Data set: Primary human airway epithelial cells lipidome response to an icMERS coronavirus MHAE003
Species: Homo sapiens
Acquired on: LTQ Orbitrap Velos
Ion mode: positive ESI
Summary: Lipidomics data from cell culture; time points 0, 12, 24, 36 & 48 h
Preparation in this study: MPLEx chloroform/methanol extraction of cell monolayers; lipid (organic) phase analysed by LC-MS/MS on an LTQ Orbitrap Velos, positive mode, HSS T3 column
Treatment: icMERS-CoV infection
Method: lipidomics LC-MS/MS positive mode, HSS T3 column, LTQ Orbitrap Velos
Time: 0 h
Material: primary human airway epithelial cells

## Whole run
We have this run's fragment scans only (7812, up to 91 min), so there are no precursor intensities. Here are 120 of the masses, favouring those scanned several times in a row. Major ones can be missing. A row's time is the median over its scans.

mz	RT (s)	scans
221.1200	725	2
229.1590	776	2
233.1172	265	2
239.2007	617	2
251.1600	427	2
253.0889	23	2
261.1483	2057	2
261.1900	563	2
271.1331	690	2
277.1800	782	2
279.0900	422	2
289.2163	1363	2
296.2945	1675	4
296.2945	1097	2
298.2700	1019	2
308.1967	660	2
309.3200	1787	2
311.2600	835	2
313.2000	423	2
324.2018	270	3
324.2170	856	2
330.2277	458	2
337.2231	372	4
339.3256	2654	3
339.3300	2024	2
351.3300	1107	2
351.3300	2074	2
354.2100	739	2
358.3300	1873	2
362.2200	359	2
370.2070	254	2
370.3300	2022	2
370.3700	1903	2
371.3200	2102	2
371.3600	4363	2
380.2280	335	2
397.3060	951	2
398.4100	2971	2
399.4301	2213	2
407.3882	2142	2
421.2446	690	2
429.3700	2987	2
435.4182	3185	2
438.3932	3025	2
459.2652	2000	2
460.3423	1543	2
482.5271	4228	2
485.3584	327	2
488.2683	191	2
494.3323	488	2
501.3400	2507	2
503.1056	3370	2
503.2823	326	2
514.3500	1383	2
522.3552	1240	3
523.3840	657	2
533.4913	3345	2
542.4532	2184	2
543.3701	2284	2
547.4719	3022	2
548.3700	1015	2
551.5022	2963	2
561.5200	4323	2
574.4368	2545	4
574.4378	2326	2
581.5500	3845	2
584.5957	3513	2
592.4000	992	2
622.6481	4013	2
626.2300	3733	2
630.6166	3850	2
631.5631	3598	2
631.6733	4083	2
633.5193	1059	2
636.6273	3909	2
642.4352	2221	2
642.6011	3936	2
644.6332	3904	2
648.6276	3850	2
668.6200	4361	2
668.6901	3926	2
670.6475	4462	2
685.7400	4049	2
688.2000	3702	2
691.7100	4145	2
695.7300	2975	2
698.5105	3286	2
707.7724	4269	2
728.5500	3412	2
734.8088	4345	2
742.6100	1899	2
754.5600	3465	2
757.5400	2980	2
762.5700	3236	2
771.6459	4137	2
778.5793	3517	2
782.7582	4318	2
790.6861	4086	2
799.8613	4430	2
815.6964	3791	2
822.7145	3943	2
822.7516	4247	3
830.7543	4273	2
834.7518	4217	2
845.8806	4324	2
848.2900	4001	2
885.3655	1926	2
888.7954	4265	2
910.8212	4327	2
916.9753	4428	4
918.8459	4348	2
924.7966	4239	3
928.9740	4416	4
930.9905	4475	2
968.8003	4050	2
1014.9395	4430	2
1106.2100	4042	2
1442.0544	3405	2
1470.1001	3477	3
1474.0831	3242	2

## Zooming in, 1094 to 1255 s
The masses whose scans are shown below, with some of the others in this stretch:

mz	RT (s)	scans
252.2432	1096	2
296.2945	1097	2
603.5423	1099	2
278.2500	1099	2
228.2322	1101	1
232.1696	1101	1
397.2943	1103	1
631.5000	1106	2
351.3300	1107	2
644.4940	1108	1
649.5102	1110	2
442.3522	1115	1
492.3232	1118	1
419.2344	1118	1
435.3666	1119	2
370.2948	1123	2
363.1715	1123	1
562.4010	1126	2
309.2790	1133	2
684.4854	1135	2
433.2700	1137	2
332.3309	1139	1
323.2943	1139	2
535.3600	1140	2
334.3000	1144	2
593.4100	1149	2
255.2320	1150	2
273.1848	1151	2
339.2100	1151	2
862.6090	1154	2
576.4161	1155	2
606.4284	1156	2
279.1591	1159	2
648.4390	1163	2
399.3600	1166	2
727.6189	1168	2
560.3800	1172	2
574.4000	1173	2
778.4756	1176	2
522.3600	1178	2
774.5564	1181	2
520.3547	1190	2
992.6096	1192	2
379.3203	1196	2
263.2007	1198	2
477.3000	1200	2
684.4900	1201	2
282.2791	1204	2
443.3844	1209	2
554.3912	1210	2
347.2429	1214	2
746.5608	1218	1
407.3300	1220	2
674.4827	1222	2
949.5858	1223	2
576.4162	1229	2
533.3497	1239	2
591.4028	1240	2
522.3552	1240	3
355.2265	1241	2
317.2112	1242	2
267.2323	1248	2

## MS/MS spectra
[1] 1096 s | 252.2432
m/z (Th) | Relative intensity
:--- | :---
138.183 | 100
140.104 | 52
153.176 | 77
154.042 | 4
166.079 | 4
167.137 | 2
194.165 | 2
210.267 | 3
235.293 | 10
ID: Ion formula C15H30N3+; adduct and structure open. This scan alone may not settle the call. Much of the strong signal is not assigned to this ion.

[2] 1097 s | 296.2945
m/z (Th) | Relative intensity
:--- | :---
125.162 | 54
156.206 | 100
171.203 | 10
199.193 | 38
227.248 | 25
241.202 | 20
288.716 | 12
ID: Ion formula probably C19H38NO+. This scan alone may not settle the call. Much of the strong signal is not assigned to this ion.

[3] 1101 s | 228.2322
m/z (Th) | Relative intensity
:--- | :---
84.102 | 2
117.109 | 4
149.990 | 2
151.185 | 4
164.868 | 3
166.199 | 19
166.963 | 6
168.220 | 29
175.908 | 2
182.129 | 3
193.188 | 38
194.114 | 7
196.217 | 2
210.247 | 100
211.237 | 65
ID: Ion formula probably C14H30NO+. This scan alone may not settle the call. Much of the strong signal is not assigned to this ion.

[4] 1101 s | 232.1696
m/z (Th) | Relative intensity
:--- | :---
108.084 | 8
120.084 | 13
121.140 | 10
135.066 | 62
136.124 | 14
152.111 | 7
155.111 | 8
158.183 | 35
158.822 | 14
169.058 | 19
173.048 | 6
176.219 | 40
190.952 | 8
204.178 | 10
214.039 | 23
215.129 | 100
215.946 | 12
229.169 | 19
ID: Ion formula probably C15H22NO+. Much of the strong signal is not assigned to this ion.

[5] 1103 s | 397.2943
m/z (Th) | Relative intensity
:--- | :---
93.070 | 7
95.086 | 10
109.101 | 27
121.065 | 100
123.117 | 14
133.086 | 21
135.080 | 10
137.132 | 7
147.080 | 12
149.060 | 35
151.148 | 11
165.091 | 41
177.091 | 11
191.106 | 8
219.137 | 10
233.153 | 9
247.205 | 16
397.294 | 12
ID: Tentatively nonoxynol 4, CCCCCCCCCc1ccc(OCCOCCOCCOCCO)cc1 or a related isomer (C23H40O5, [M+H]+).
Peak assignments:
  93.070 C7H9+
  95.086 C7H11+
  109.101 C8H13+
  121.065 C8H9O+
  123.117 C9H15+
  135.080 C9H11O+
  137.132 C10H17+
  147.080 C10H11O+
  149.060 C9H9O2+
  151.148 C11H19+
  165.091 C10H13O2+
  177.091 C11H13O2+
  191.106 C12H15O2+
  247.205 C17H27O+ (C6H14O4 lost)
  397.294 C23H41O5+ precursor
Structure candidates for C23H40O5 [M+H]+, most likely first:
  0.08 nonoxynol 4, CCCCCCCCCc1ccc(OCCOCCOCCOCCO)cc1
  0.06 CCCCCCC(C)(C)c1ccc(OCCOCCOCCOCCO)cc1
  0.86 something else

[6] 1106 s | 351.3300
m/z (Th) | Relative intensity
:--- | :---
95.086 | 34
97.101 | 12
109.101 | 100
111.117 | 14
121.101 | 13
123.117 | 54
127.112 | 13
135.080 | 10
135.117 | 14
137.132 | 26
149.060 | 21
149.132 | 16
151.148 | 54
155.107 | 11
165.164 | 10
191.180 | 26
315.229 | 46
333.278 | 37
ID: Fragments with one fitting formula: 151.148 C11H19+, 149.132 C11H17+, 137.132 C10H17+, 135.117 C10H15+, 123.117 C9H15+, 121.101 C9H13+, 111.117 C8H15+, 109.101 C8H13+, 97.101 C7H13+, 95.086 C7H11+. No formula scored well. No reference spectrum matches.

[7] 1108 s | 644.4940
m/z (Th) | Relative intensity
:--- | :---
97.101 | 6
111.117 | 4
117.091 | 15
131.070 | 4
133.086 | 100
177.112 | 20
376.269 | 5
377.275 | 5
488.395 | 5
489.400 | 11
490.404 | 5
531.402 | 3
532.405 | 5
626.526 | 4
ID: Tentatively CCCCCCCCCCCCOCCOCCOCCOCCOCCOCCOCCOCCOCCOCCO or a related isomer (C32H66O11, [M+NH4]+). Likely class: Organooxygen compounds.
Peak assignments:
  97.101 C7H13+
  111.117 C8H15+
  117.091 C6H13O2+
  133.086 C6H13O3+
  177.112 C8H17O4+

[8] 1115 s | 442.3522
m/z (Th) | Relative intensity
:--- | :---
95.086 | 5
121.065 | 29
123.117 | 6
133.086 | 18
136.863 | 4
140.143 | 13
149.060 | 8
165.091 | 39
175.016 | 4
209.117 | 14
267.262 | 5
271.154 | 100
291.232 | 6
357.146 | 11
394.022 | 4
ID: Likely formula C25H44O5 ([M+NH4]+, ion C25H48NO5+).
Peak assignments:
  95.086 C7H11+
  121.065 C8H9O+
  123.117 C9H15+
  149.060 C9H9O2+
  165.091 C10H13O2+
  209.117 C12H17O3+
  271.154 C14H23O5+ (C11H25N lost)

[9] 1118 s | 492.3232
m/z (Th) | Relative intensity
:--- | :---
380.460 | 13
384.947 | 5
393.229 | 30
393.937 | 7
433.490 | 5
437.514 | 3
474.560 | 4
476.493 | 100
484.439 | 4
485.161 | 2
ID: Ion formula probably C28H47NO4P+. This scan alone may not settle the call. Much of the strong signal is not assigned to this ion.

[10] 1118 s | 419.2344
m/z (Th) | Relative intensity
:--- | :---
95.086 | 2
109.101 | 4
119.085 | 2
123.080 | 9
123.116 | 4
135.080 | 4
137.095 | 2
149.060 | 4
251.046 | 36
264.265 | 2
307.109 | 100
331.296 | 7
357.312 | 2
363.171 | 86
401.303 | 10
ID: Ion formula probably C24H36O4P+. Possibly formed in the source.
Peak assignments:
  123.080 C8H11O+
  135.080 C9H11O+
  251.046 C12H12O4P+ (C12H24 lost)
  307.109 C16H20O4P+ (C8H16 lost)
  363.171 C20H28O4P+ (C4H8 lost)

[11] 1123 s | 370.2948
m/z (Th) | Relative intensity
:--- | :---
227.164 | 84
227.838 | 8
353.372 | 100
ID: Ion formula probably C21H40NO4+. Much of the strong signal is not assigned to this ion.

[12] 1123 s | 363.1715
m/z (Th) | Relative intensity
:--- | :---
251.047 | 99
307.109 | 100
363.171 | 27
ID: Likely formula C20H27O4P ([M+H]+, ion C20H28O4P+). Likely class: Organic phosphoric acids and derivatives.
Peak assignments:
  251.047 C12H12O4P+ (C8H16 lost)
  307.109 C16H20O4P+ (C4H8 lost)
  363.171 C20H28O4P+ precursor
Structure candidates for C20H27O4P [M+H]+, most likely first:
  0.28 bis(4-tert-butylphenyl) hydrogen phosphate, CC(C)(C)c1ccc(OP(=O)(O)Oc2ccc(C(C)(C)C)cc2)cc1
  0.08 bis(2-tert-butylphenyl) hydrogen phosphate, CC(C)(C)c1ccccc1OP(=O)(O)Oc1ccccc1C(C)(C)C
  0.64 something else

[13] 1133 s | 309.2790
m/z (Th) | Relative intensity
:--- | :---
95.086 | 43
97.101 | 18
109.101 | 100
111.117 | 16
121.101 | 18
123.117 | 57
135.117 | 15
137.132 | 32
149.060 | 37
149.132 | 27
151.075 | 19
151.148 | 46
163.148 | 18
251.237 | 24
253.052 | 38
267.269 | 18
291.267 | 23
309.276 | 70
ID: Neutral losses: H2O to 291.267, C2H2O to 267.269. Tentative formulas, best first: C20H37O2+, score 0.89. If C20H37O2+: fragments: 291.267 C20H35O+, 267.269 C18H35O+, 251.237 C17H31O+, 163.148 C12H19+, 151.148 C11H19+, 149.132 C11H17+, 137.132 C10H17+, 135.117 C10H15+, 123.117 C9H15+, 121.101 C9H13+, 111.117 C8H15+, 109.101 C8H13+, 97.101 C7H13+, 95.086 C7H11+. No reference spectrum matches. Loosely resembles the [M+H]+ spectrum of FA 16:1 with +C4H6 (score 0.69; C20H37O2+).

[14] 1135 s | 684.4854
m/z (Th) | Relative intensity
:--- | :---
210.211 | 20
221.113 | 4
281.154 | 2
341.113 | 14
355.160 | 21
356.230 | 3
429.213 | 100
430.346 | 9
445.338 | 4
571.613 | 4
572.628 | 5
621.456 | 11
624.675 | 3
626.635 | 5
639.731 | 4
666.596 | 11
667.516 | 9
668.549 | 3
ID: Reads as siloxane background ion. This scan alone may not settle the call.

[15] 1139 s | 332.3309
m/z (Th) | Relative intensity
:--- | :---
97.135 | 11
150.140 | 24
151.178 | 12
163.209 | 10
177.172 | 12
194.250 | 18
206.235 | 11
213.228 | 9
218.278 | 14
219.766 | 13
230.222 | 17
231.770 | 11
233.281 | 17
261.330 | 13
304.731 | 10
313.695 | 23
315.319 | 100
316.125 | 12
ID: Ion formula C23H42N+; adduct and structure open. This scan alone may not settle the call. Much of the strong signal is not assigned to this ion.

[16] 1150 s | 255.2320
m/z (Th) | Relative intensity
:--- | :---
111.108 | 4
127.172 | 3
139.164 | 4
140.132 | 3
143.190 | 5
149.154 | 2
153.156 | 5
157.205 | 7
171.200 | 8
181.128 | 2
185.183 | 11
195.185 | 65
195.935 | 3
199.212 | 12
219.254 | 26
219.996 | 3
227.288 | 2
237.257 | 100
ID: Ion formula probably C16H31O2+. This scan alone may not settle the call. Much of the strong signal is not assigned to this ion.

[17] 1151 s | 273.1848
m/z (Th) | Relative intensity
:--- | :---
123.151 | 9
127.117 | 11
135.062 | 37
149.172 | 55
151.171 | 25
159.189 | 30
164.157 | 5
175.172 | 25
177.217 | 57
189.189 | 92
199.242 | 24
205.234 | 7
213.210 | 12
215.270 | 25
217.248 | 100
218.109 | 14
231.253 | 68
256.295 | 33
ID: Ion formula C18H25O2+; adduct and structure open. This scan alone may not settle the call. Much of the strong signal is not assigned to this ion.

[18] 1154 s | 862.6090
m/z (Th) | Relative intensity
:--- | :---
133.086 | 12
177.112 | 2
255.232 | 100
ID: Tentatively CCCCCCCCCCCCCC(=O)OCCOCCOCCOCCOCCOCCOCCOCCOCCOCCOCCOCCOCCOCCO or a related isomer (C42H84O16, [M+NH4]+). Likely class: Fatty Acyls.
Peak assignments:
  133.086 C6H13O3+
  255.232 C16H31O2+

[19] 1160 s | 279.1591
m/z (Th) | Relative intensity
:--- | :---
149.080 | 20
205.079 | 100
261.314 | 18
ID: Ion formula C16H23O4+; adduct and structure open. This scan alone may not settle the call. Much of the strong signal is not assigned to this ion.

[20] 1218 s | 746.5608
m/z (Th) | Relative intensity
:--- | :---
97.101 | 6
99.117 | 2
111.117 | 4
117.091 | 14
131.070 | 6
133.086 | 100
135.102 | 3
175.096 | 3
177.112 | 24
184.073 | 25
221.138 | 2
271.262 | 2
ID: Tentatively CCCCCCCCCCCCCOCCOCCOCCOCCOCCOCCOCCOCCOCCOCCOCCOCCO or a related isomer (C37H76O13, [M+NH4]+). Likely class: Organooxygen compounds.
Peak assignments:
  97.101 C7H13+
  117.091 C6H13O2+
  131.070 C6H11O3+
  133.086 C6H13O3+
  177.112 C8H17O4+
Structure candidates for C37H76O13 [M+NH4]+, most likely first:
  0.35 CCCCCCCCCCCCCOCCOCCOCCOCCOCCOCCOCCOCCOCCOCCOCCOCCO
  0.06 CC(C)CCCCCCCCCCOCCOCCOCCOCCOCCOCCOCCOCCOCCOCCOCCOCCO
  0.59 something else

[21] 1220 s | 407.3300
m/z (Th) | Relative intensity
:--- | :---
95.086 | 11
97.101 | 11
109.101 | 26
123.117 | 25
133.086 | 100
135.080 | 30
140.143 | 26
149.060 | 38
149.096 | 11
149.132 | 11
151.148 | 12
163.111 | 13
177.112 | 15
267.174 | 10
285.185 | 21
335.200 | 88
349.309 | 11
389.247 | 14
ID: Fragments with one fitting formula: 151.148 C11H19+, 149.132 C11H17+, 140.143 C9H18N+, 123.117 C9H15+, 109.101 C8H13+, 97.101 C7H13+, 95.086 C7H11+. No formula scored well. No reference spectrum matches.

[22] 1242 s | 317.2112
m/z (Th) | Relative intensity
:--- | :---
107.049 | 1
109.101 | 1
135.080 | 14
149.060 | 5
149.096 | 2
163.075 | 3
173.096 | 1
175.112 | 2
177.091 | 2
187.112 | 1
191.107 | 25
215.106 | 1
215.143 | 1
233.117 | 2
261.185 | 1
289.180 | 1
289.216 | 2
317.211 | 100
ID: Ion formula C20H29O3+; adduct and structure open.
Peak assignments:
  135.080 C9H11O+ (C11H18O2 lost)
  149.060 C9H9O2+ (C11H20O lost)
  149.096 C10H13O+ (C10H16O2 lost)
  163.075 C10H11O2+ (C10H18O lost)
  173.096 C12H13O+ (C8H16O2 lost)
  175.112 C12H15O+ (C8H14O2 lost)
  177.091 C11H13O2+ (C9H16O lost)
  187.112 C13H15O+ (C7H14O2 lost)
  191.107 C12H15O2+ (C8H14O lost)
  215.106 C14H15O2+ (C6H14O lost)
  215.143 C15H19O+ (C5H10O2 lost)
  233.117 C14H17O3+ (C6H12 lost)
  261.185 C17H25O2+ (C3H4O lost)
  289.180 C18H25O3+ (C2H4 lost)
  289.216 C19H29O2+ (CO lost)
  317.211 C20H29O3+ precursor

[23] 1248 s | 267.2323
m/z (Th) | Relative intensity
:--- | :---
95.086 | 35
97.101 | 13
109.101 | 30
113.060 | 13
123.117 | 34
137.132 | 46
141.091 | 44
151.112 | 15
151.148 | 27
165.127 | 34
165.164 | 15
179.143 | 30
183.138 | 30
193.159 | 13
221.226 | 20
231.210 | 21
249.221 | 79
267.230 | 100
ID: Likely formula C17H30O2 ([M+H]+, ion C17H31O2+).
Peak assignments:
  95.086 C7H11+ (C10H20O2 lost)
  97.101 C7H13+ (C10H18O2 lost)
  109.101 C8H13+ (C9H18O2 lost)
  113.060 C6H9O2+ (C11H22 lost)
  123.117 C9H15+ (C8H16O2 lost)
  137.132 C10H17+ (C7H14O2 lost)
  141.091 C8H13O2+ (C9H18 lost)
  151.112 C10H15O+ (C7H16O lost)
  151.148 C11H19+ (C6H12O2 lost)
  165.127 C11H17O+ (C6H14O lost)
  165.164 C12H21+ (C5H10O2 lost)
  179.143 C12H19O+ (C5H12O lost)
  183.138 C11H19O2+ (C6H12 lost)
  193.159 C13H21O+ (C4H10O lost)
  221.226 C16H29+ (CH2O2 lost)
  231.210 C17H27+ (2 H2O lost)
  249.221 C17H29O+ (H2O lost)
  267.230 C17H31O2+ precursor
Structure candidates for C17H30O2 [M+H]+, most likely first:
  0.22 4-dodecyl-2-methyl-2H-furan-5-one, CCCCCCCCCCCCC1=CC(C)OC1=O
  0.07 Capensifuranone, CCCC(C)CC(C)CC(C)C1OC(=O)C(C)=C1C
  0.06 2-heptyl-4-hexyl-2H-furan-5-one, CCCCCCCC1C=C(CCCCCC)C(=O)O1
  0.65 something else

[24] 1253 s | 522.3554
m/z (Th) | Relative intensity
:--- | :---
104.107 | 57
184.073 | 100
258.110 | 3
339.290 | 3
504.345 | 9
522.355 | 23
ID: Lipid: LPC 18:1 (C26H52NO7P, [M+H]+).
Peak assignments:
  104.107 C5H14NO+
  184.073 C5H15NO4P+
  504.345 C26H51NO6P+ (H2O lost)
  522.355 C26H53NO7P+ precursor

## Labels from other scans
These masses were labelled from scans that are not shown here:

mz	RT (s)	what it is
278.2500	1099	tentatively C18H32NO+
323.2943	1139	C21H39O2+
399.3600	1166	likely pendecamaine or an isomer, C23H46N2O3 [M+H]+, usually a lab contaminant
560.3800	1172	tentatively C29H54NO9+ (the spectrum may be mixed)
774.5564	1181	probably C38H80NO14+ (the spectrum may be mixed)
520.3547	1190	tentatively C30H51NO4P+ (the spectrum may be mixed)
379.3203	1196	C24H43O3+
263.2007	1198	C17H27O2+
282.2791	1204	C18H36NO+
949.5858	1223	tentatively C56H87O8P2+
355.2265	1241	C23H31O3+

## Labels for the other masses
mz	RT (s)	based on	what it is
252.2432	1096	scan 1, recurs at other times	probably C15H30N3+ (the spectrum may be mixed) (perhaps background, or a peak's tail)
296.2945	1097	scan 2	tentatively C19H38NO+ (the spectrum may be mixed)
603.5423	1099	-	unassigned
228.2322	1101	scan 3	tentatively C14H30NO+ (the spectrum may be mixed)
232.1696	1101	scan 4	tentatively C15H22NO+ (the spectrum may be mixed)
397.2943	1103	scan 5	tentatively nonoxynol 4 or an isomer, C23H40O5 [M+H]+, usually a lab contaminant
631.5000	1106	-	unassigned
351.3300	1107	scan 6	unassigned
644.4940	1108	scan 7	tentatively CCCCCCCCCCCCOCCOCCOCCOCCOCCOCCOCCOCCOCCOCCO or an isomer, C32H66O11 [M+NH4]+, usually a lab contaminant
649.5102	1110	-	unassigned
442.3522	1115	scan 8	probably C25H44O5 [M+NH4]+
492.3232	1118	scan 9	tentatively C28H47NO4P+ (the spectrum may be mixed)
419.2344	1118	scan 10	tentatively C24H36O4P+
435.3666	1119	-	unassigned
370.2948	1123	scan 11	tentatively C21H40NO4+ (the spectrum may be mixed)
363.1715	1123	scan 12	probably C20H27O4P [M+H]+
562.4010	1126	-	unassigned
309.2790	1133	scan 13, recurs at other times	unassigned (perhaps background, or a peak's tail)
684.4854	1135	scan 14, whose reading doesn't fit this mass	unassigned
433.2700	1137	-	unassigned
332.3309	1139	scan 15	probably C23H42N+ (the spectrum may be mixed)
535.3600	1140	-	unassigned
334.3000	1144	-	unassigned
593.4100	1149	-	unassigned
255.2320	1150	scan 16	tentatively C16H31O2+ (the spectrum may be mixed)
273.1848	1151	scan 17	probably C18H25O2+ (the spectrum may be mixed)
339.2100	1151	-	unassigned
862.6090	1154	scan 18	tentatively CCCCCCCCCCCCCC(=O)OCCOCCOCCOCCOCCOCCOCCOCCOCCOCCOCCOCCOCCOCCO or an isomer, C42H84O16 [M+NH4]+, usually a lab contaminant
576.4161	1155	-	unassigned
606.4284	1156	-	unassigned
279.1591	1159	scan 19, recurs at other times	probably C16H23O4+ (the spectrum may be mixed) (perhaps background, or a peak's tail)
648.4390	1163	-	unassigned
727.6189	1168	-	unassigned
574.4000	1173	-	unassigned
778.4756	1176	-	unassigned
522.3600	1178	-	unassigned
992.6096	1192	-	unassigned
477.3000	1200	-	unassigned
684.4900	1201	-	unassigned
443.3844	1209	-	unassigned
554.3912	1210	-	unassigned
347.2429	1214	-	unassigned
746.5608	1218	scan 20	tentatively CCCCCCCCCCCCCOCCOCCOCCOCCOCCOCCOCCOCCOCCOCCOCCOCCO or an isomer, C37H76O13 [M+NH4]+, usually a lab contaminant
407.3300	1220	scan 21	unassigned
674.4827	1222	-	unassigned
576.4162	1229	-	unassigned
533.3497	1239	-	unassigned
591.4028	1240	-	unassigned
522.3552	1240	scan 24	LPC 18:1, C26H52NO7P [M+H]+
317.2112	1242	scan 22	C20H29O3+
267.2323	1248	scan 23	probably C17H30O2 [M+H]+